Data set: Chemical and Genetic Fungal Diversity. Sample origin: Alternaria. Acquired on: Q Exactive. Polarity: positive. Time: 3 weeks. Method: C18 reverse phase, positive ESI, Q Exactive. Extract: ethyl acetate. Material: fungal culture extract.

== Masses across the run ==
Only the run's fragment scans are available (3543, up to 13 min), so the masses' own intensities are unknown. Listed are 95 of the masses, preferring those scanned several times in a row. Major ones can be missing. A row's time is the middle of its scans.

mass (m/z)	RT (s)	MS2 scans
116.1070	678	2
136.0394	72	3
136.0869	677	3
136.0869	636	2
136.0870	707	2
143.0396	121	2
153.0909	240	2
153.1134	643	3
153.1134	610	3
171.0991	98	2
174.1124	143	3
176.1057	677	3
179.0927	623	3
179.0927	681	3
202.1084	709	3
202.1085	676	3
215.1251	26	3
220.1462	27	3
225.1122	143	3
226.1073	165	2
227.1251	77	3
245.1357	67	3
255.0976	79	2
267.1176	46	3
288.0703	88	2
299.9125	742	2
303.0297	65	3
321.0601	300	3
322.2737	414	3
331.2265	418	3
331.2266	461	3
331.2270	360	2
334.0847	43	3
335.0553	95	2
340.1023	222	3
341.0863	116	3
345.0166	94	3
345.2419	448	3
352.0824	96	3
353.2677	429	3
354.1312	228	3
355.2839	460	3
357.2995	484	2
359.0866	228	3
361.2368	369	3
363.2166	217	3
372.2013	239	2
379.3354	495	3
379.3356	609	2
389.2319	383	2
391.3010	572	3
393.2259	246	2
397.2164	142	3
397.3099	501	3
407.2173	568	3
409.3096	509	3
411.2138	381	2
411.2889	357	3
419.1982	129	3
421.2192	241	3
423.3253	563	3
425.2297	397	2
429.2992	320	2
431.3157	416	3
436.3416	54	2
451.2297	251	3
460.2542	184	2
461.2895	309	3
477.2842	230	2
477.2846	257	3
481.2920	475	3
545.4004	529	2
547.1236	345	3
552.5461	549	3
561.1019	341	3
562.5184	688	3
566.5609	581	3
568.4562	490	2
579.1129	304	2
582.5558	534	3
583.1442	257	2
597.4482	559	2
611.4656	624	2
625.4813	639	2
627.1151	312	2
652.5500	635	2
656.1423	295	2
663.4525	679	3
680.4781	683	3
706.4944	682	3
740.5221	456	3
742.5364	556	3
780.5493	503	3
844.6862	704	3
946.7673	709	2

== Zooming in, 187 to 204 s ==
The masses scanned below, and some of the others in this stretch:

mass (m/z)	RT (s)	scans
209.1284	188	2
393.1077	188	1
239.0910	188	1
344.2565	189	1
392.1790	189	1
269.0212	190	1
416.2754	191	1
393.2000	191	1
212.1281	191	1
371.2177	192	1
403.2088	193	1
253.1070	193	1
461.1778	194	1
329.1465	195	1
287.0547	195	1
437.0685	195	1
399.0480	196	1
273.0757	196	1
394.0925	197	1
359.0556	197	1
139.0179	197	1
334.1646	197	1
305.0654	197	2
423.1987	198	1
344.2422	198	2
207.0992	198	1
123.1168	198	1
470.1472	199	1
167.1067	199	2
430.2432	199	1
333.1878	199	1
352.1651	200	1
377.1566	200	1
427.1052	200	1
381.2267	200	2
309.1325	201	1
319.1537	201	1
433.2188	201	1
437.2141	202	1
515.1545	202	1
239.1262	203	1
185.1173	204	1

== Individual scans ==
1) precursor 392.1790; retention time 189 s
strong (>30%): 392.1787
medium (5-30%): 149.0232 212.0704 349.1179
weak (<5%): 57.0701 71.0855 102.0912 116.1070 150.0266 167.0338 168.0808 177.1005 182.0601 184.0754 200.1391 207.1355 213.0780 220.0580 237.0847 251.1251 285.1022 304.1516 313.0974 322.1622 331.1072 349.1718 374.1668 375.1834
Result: Ion C17H27N3NaO6+, likely [M+Na]+ of C17H27N3O6; structure open. This ion alone may not settle the call. (p = 0.84).
Peak formulas, by exact mass: 57.0701 C4H9+; 71.0855 C5H11+; 102.0912 C5H12NO+; 116.1070 C6H14NO+; 149.0232 C8H5O3+; 167.0338 C8H7O4+; 168.0808 C12H10N+; 177.1005 C8H14N2NaO+; 182.0601 C12H8NO+; 184.0754 C12H10NO+; 200.1391 C9H18N3O2+; 207.1355 C11H20NaO2+; 212.0704 C13H10NO2+; 213.0780 C13H11NO2+•; 220.0580 C9H11NNaO4+; 237.0847 C9H14N2NaO4+; 251.1251 C12H20NaO4+; 304.1516 C15H23NNaO4+ (loss of C2H4N2O2); 322.1622 C15H25NNaO5+ (loss of C2H2N2O); 392.1787 C17H27N3NaO6+ (precursor)

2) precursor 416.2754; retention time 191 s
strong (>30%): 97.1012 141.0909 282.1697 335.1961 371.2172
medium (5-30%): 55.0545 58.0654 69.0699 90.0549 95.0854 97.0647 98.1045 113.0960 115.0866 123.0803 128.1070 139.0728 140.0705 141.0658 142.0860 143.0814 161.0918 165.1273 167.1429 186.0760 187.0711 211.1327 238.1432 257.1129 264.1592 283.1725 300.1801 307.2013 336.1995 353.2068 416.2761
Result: Precursor loses C2H7N to 371.2172. Candidate ion formulas, none certain: C20H38N3O6+ 0.53. Top candidate: [M+H]+ of C20H37N3O6. If C20H38N3O6+: assigned product ions: 371.2172 C18H31N2O6+, 353.2068 C18H29N2O5+, 335.1961 C18H27N2O4+, 307.2013 C17H27N2O3+, 300.1801 C15H26NO5+, 282.1697 C15H24NO4+, 257.1129 C11H17N2O5+, 238.1432 C13H20NO3+, 211.1327 C12H19O3+, 187.0711 C7H11N2O4+, 186.0760 C8H12NO4+, 167.1429 C11H19O+, 165.1273 C11H17O+, 161.0918 C6H13N2O3+, 143.0814 C6H11N2O2+, 142.0860 C7H12NO2+, 141.0909 C8H13O2+, 141.0658 C6H9N2O2+, 140.0705 C7H10NO2+, 128.1070 C7H14NO+, 123.0803 C8H11O+, 115.0866 C5H11N2O+, 113.0960 C7H13O+, 97.1012 C7H13+, 97.0647 C6H9O+, 95.0854 C7H11+, 90.0549 C3H8NO2+, 69.0699 C5H9+, 58.0654 C3H8N+, 55.0545 C4H7+.

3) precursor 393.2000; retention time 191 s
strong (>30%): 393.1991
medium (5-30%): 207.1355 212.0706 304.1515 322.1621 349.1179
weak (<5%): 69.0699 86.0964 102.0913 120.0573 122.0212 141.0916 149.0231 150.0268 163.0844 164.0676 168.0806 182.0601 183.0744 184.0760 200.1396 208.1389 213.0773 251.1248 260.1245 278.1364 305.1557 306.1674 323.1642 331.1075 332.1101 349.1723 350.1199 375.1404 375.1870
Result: Tentative composition C18H30N2NaO6+. (p = 0.82).
Peak formulas, by exact mass: 69.0699 C5H9+; 86.0964 C5H12N+; 102.0913 C5H12NO+; 122.0212 C4H5NNaO2+; 141.0916 C8H13O2+; 149.0231 C8H5O3+; 163.0844 C7H12N2NaO+; 164.0676 C7H11NNaO2+; 168.0806 C12H10N+; 182.0601 C12H8NO+; 183.0744 C6H12N2NaO3+; 184.0760 C12H10NO+; 207.1355 C11H20NaO2+; 212.0706 C13H10NO2+; 251.1248 C12H20NaO4+; 278.1364 C13H21NNaO4+; 304.1515 C15H23NNaO4+ (loss of C3H7NO2); 306.1674 C15H25NNaO4+ (loss of C3H5NO2); 322.1621 C15H25NNaO5+ (loss of C3H5NO); 349.1723 C16H26N2NaO5+ (loss of C2H4O); 393.1991 C18H30N2NaO6+ (precursor)

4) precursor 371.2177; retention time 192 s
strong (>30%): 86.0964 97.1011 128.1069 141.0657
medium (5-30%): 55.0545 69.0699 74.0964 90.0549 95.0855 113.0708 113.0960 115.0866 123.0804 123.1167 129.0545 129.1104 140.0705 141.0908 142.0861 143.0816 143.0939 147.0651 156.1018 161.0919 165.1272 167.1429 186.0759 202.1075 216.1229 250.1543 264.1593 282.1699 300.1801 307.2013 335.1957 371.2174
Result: Tentative composition C18H31N2O6+. This ion alone may not settle the call. (p = 0.84).
Peak formulas, by exact mass: 55.0545 C4H7+; 69.0699 C5H9+; 74.0964 C4H12N+; 86.0964 C5H12N+; 90.0549 C3H8NO2+; 95.0855 C7H11+; 97.1011 C7H13+; 113.0708 C5H9N2O+; 113.0960 C7H13O+; 115.0866 C5H11N2O+; 123.0804 C8H11O+; 123.1167 C9H15+; 128.1069 C7H14NO+; 129.0545 C6H9O3+; 140.0705 C7H10NO2+; 141.0657 C6H9N2O2+; 141.0908 C8H13O2+; 142.0861 C7H12NO2+; 143.0816 C6H11N2O2+; 147.0651 C6H11O4+; 156.1018 C8H14NO2+; 161.0919 C6H13N2O3+; 165.1272 C11H17O+; 167.1429 C11H19O+; 186.0759 C8H12NO4+; 202.1075 C9H16NO4+; 216.1229 C10H18NO4+; 264.1593 C15H22NO3+; 282.1699 C15H24NO4+ (loss of C3H7NO2); 300.1801 C15H26NO5+ (loss of C3H5NO); 307.2013 C17H27N2O3+ (loss of CH2O2 + H2O); 335.1957 C18H27N2O4+ (loss of 2 H2O); 371.2174 C18H31N2O6+ (precursor)

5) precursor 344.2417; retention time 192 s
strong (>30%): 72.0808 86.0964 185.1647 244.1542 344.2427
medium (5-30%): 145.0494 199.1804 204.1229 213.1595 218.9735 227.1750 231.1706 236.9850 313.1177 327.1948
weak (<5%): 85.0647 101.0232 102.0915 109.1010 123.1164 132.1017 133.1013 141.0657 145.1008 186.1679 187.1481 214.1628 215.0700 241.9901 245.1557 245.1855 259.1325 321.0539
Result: Ion C18H34NO5+, likely [M+H]+ of C18H33NO5; structure open. A better scan would help confirm this. (p = 0.77).
Peak formulas, by exact mass: 72.0808 C4H10N+; 86.0964 C5H12N+; 101.0232 C4H5O3+; 102.0915 C5H12NO+; 109.1010 C8H13+; 123.1164 C9H15+; 145.0494 C6H9O4+; 145.1008 C11H13+; 187.1481 C14H19+; 204.1229 C9H18NO4+; 244.1542 C12H22NO4+; 344.2427 C18H34NO5+ (precursor)

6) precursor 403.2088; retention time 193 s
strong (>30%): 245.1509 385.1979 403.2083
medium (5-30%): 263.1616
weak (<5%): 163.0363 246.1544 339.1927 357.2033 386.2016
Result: Ion C21H32NaO6+, likely [M+Na]+ of C21H32O6; structure open. (p = 0.74).
Peak formulas, by exact mass: 163.0363 C7H8NaO3+; 245.1509 C14H22NaO2+; 263.1616 C14H24NaO3+; 339.1927 C20H28NaO3+ (loss of CH2O2 + H2O); 385.1979 C21H30NaO5+ (loss of H2O); 403.2083 C21H32NaO6+ (precursor)

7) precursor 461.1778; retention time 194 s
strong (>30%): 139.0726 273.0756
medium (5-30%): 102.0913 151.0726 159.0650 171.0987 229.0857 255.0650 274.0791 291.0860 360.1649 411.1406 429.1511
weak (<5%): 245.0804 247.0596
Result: Precursor loses CH4O to 429.1511. By mass alone: 159.0650 C7H11O4+, 102.0913 C5H12NO+.

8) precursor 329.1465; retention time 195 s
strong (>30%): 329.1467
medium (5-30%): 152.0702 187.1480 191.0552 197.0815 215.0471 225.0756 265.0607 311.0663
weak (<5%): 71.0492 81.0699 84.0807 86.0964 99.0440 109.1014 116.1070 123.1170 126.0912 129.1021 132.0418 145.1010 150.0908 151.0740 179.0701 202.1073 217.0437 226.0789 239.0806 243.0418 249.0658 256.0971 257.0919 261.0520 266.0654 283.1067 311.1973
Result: Composition C16H22N2NaO4+; not identified further. This ion alone may not settle the call. (p = 0.94).
Peak formulas, by exact mass: 71.0492 C4H7O+; 81.0699 C6H9+; 84.0807 C5H10N+; 86.0964 C5H12N+; 99.0440 C5H7O2+; 109.1014 C8H13+; 116.1070 C6H14NO+; 123.1170 C9H15+; 126.0912 C7H12NO+; 129.1021 C6H13N2O+; 132.0418 C6H7NNaO+; 145.1010 C11H13+; 150.0908 C9H12NO+; 152.0702 C8H10NO2+; 179.0701 C10H11O3+; 187.1480 C14H19+; 191.0552 C8H10NNaO3+•; 197.0815 C10H13O4+; 202.1073 C9H16NO4+; 225.0756 C12H12NNaO2+•; 256.0971 C15H14NO3+; 329.1467 C16H22N2NaO4+ (precursor)

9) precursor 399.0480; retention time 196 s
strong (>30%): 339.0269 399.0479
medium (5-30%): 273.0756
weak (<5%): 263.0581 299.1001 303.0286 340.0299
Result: Ion C15H18Cl2N2NaO5+, likely [M+Na]+ of C15H18Cl2N2O5; structure open. This ion alone may not settle the call. (p = 0.76).
Peak formulas, by exact mass: 273.0756 C13H15ClN2NaO+; 299.1001 C14H16N2NaO4+ (loss of CH2Cl2O); 303.0286 C12H13Cl2N2O3+ (loss of C3H5NaO2); 339.0269 C13H14Cl2N2NaO3+ (loss of C2H4O2); 399.0479 C15H18Cl2N2NaO5+ (precursor)

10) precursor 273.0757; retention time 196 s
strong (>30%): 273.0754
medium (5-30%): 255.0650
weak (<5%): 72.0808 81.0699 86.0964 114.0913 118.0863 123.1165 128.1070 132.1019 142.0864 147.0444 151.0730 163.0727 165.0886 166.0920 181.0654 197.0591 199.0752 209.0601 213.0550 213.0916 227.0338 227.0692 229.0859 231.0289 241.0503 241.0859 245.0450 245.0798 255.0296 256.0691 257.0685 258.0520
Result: Precursor loses H2O to 255.0650, CH2O2 to 227.0692, C2H2O3 to 199.0752. By mass alone: 142.0864 C7H12NO2+, 132.1019 C6H14NO2+, 128.1070 C7H14NO+, 114.0913 C6H12NO+, 86.0964 C5H12N+, 72.0808 C4H10N+.

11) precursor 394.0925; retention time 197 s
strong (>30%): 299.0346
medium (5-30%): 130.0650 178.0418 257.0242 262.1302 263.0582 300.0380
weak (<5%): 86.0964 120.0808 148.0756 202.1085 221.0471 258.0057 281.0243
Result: Appears at about the same time as scan 9, and together they fit one molecule, C15H18Cl2N2O5, as [M+Na]+ there and [M+NH4]+ here. The ion is then C15H22Cl2N3O5+.
Peak formulas, by exact mass: 130.0650 C9H8N+; 148.0756 C9H10NO+; 178.0418 C10H9ClN+; 257.0242 C11H11Cl2N2O+; 263.0582 C13H12ClN2O2+; 281.0243 C13H11Cl2N2O+; 299.0346 C13H13Cl2N2O2+
Chance of each structure for C15H18Cl2N2O5 [M+NH4]+: CC(=O)Nc1ccc(C(O)C(COC(C)=O)NC(=O)C(Cl)Cl)cc1 (in silico) (0.20); something else (0.80)

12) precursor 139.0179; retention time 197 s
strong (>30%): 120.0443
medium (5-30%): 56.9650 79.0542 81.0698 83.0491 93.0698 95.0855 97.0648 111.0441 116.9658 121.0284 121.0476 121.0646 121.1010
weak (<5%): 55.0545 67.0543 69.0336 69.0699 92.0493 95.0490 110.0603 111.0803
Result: Unknown.

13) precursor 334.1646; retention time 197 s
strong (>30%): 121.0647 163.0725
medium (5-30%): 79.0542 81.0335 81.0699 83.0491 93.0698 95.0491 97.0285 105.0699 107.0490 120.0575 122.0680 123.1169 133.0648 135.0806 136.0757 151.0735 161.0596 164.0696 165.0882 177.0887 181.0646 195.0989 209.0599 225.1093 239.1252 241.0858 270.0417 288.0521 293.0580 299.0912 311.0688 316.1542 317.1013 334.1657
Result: Tentative composition C18H24NO5+. A better scan would help confirm this.

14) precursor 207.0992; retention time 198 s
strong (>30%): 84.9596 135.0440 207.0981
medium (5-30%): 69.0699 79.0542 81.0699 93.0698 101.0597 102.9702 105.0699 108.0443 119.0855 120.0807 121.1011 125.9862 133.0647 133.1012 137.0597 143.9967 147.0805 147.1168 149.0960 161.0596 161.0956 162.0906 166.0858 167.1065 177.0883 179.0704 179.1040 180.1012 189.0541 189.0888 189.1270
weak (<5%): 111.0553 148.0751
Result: Precursor loses H2O to 189.0888, CO to 179.1040, CH2O to 177.0883. By mass alone: 161.0956 C11H13O+, 137.0597 C8H9O2+, 101.0597 C5H9O2+, 93.0698 C7H9+, 81.0699 C6H9+, 79.0542 C6H7+, 69.0699 C5H9+.

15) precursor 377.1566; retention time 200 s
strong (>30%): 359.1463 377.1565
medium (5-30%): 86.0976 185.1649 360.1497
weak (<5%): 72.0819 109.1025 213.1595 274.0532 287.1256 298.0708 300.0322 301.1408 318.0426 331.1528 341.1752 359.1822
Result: Precursor loses H2O to 359.1463.

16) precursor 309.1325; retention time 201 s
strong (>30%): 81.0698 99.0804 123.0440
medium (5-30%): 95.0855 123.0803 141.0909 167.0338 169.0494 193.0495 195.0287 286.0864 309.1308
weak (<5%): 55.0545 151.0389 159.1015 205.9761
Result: [M+H]+ of C16H20O6; best candidate, uncertain: 11-Hydroxycurvularin, CC1CCCC(O)CC(=O)c2c(O)cc(O)cc2CC(=O)O1. (p = 0.68).
Peak formulas, by exact mass: 81.0698 C6H9+; 95.0855 C7H11+; 99.0804 C6H11O+; 123.0440 C7H7O2+; 123.0803 C8H11O+; 141.0909 C8H13O2+; 151.0389 C8H7O3+; 167.0338 C8H7O4+; 169.0494 C8H9O4+; 193.0495 C10H9O4+; 195.0287 C9H7O5+; 309.1308 C16H21O6+ (precursor)
Chance of each structure for C16H20O6 [M+H]+: 11-Hydroxycurvularin, CC1CCCC(O)CC(=O)c2c(O)cc(O)cc2CC(=O)O1 (0.68); Curvulone C, CC1CCCC(CC(=O)c2c(O)cc(O)cc2CC(=O)O)O1 (0.09); Sumalactone D, CC(O)C1CCCCC(=O)c2c(O)cc(O)cc2CC(=O)O1 (0.04); something else (0.19)

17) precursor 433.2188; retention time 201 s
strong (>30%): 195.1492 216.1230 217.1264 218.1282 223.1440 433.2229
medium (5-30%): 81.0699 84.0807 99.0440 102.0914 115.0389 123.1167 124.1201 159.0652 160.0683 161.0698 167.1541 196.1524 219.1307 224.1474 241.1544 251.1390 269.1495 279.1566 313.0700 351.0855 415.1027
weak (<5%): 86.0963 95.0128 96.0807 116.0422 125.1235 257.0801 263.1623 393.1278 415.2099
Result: By mass alone: 167.1541 C10H19N2+, 159.0652 C7H11O4+, 123.1167 C9H15+, 115.0389 C5H7O3+, 102.0914 C5H12NO+, 99.0440 C5H7O2+, 84.0807 C5H10N+, 81.0699 C6H9+. Candidate ion formulas, none certain: C20H29N6O5+ 0.13.

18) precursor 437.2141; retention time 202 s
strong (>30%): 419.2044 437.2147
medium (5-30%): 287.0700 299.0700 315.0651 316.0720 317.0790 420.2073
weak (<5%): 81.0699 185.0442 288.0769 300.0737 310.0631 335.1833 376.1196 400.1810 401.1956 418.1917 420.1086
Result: Tentative composition C21H34NaO8+. This ion alone may not settle the call.

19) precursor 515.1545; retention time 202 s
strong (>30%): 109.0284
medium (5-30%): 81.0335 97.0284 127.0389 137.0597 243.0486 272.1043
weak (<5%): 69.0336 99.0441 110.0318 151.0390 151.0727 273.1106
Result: By mass alone: 137.0597 C8H9O2+, 127.0389 C6H7O3+, 109.0284 C6H5O2+, 97.0284 C5H5O2+, 81.0335 C5H5O+.

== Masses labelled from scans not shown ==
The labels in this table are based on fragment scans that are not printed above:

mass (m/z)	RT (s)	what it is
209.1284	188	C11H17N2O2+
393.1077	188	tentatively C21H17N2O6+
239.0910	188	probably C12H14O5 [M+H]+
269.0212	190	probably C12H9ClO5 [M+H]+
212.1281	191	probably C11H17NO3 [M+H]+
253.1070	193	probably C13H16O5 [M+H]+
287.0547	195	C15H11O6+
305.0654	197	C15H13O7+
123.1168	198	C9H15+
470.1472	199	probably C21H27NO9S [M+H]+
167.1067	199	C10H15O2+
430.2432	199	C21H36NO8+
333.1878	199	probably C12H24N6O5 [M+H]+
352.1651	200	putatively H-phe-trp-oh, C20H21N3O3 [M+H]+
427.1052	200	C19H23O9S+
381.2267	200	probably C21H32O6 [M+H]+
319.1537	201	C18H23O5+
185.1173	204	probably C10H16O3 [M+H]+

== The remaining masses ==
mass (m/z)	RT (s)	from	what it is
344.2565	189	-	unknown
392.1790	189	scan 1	probably C17H27N3O6 [M+Na]+
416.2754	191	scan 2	unknown
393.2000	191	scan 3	tentatively C18H30N2NaO6+
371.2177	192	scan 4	tentatively C18H31N2O6+
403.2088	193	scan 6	probably C21H32O6 [M+Na]+
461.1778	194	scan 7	unknown
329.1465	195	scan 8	probably C16H22N2NaO4+
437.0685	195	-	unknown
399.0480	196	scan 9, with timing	probably [M+Na]+ of the molecule that gives 394.0925 (C15H18Cl2N2O5)
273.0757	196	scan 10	unknown
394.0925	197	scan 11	probably C15H18Cl2N2O5 [M+NH4]+
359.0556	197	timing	probably [M+H-H2O]+ of the molecule that gives 394.0925 (C15H18Cl2N2O5)
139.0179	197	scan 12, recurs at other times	unknown (perhaps background, or a peak's tail)
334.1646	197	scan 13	tentatively C18H24NO5+
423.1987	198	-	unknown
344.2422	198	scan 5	probably C18H33NO5 [M+H]+
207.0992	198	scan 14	unknown
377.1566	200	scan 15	unknown
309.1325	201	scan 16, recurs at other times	tentatively 11-Hydroxycurvularin, C16H20O6 [M+H]+ (perhaps background, or a peak's tail)
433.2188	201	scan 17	unknown
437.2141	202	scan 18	tentatively C21H34NaO8+
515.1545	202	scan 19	unknown
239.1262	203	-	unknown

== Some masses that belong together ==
- At 197 s, 3 masses probably come from one molecule, C15H18Cl2N2O5: 394.0925 [M+NH4]+, 399.0480 [M+Na]+ and 359.0556 [M+H-H2O]+.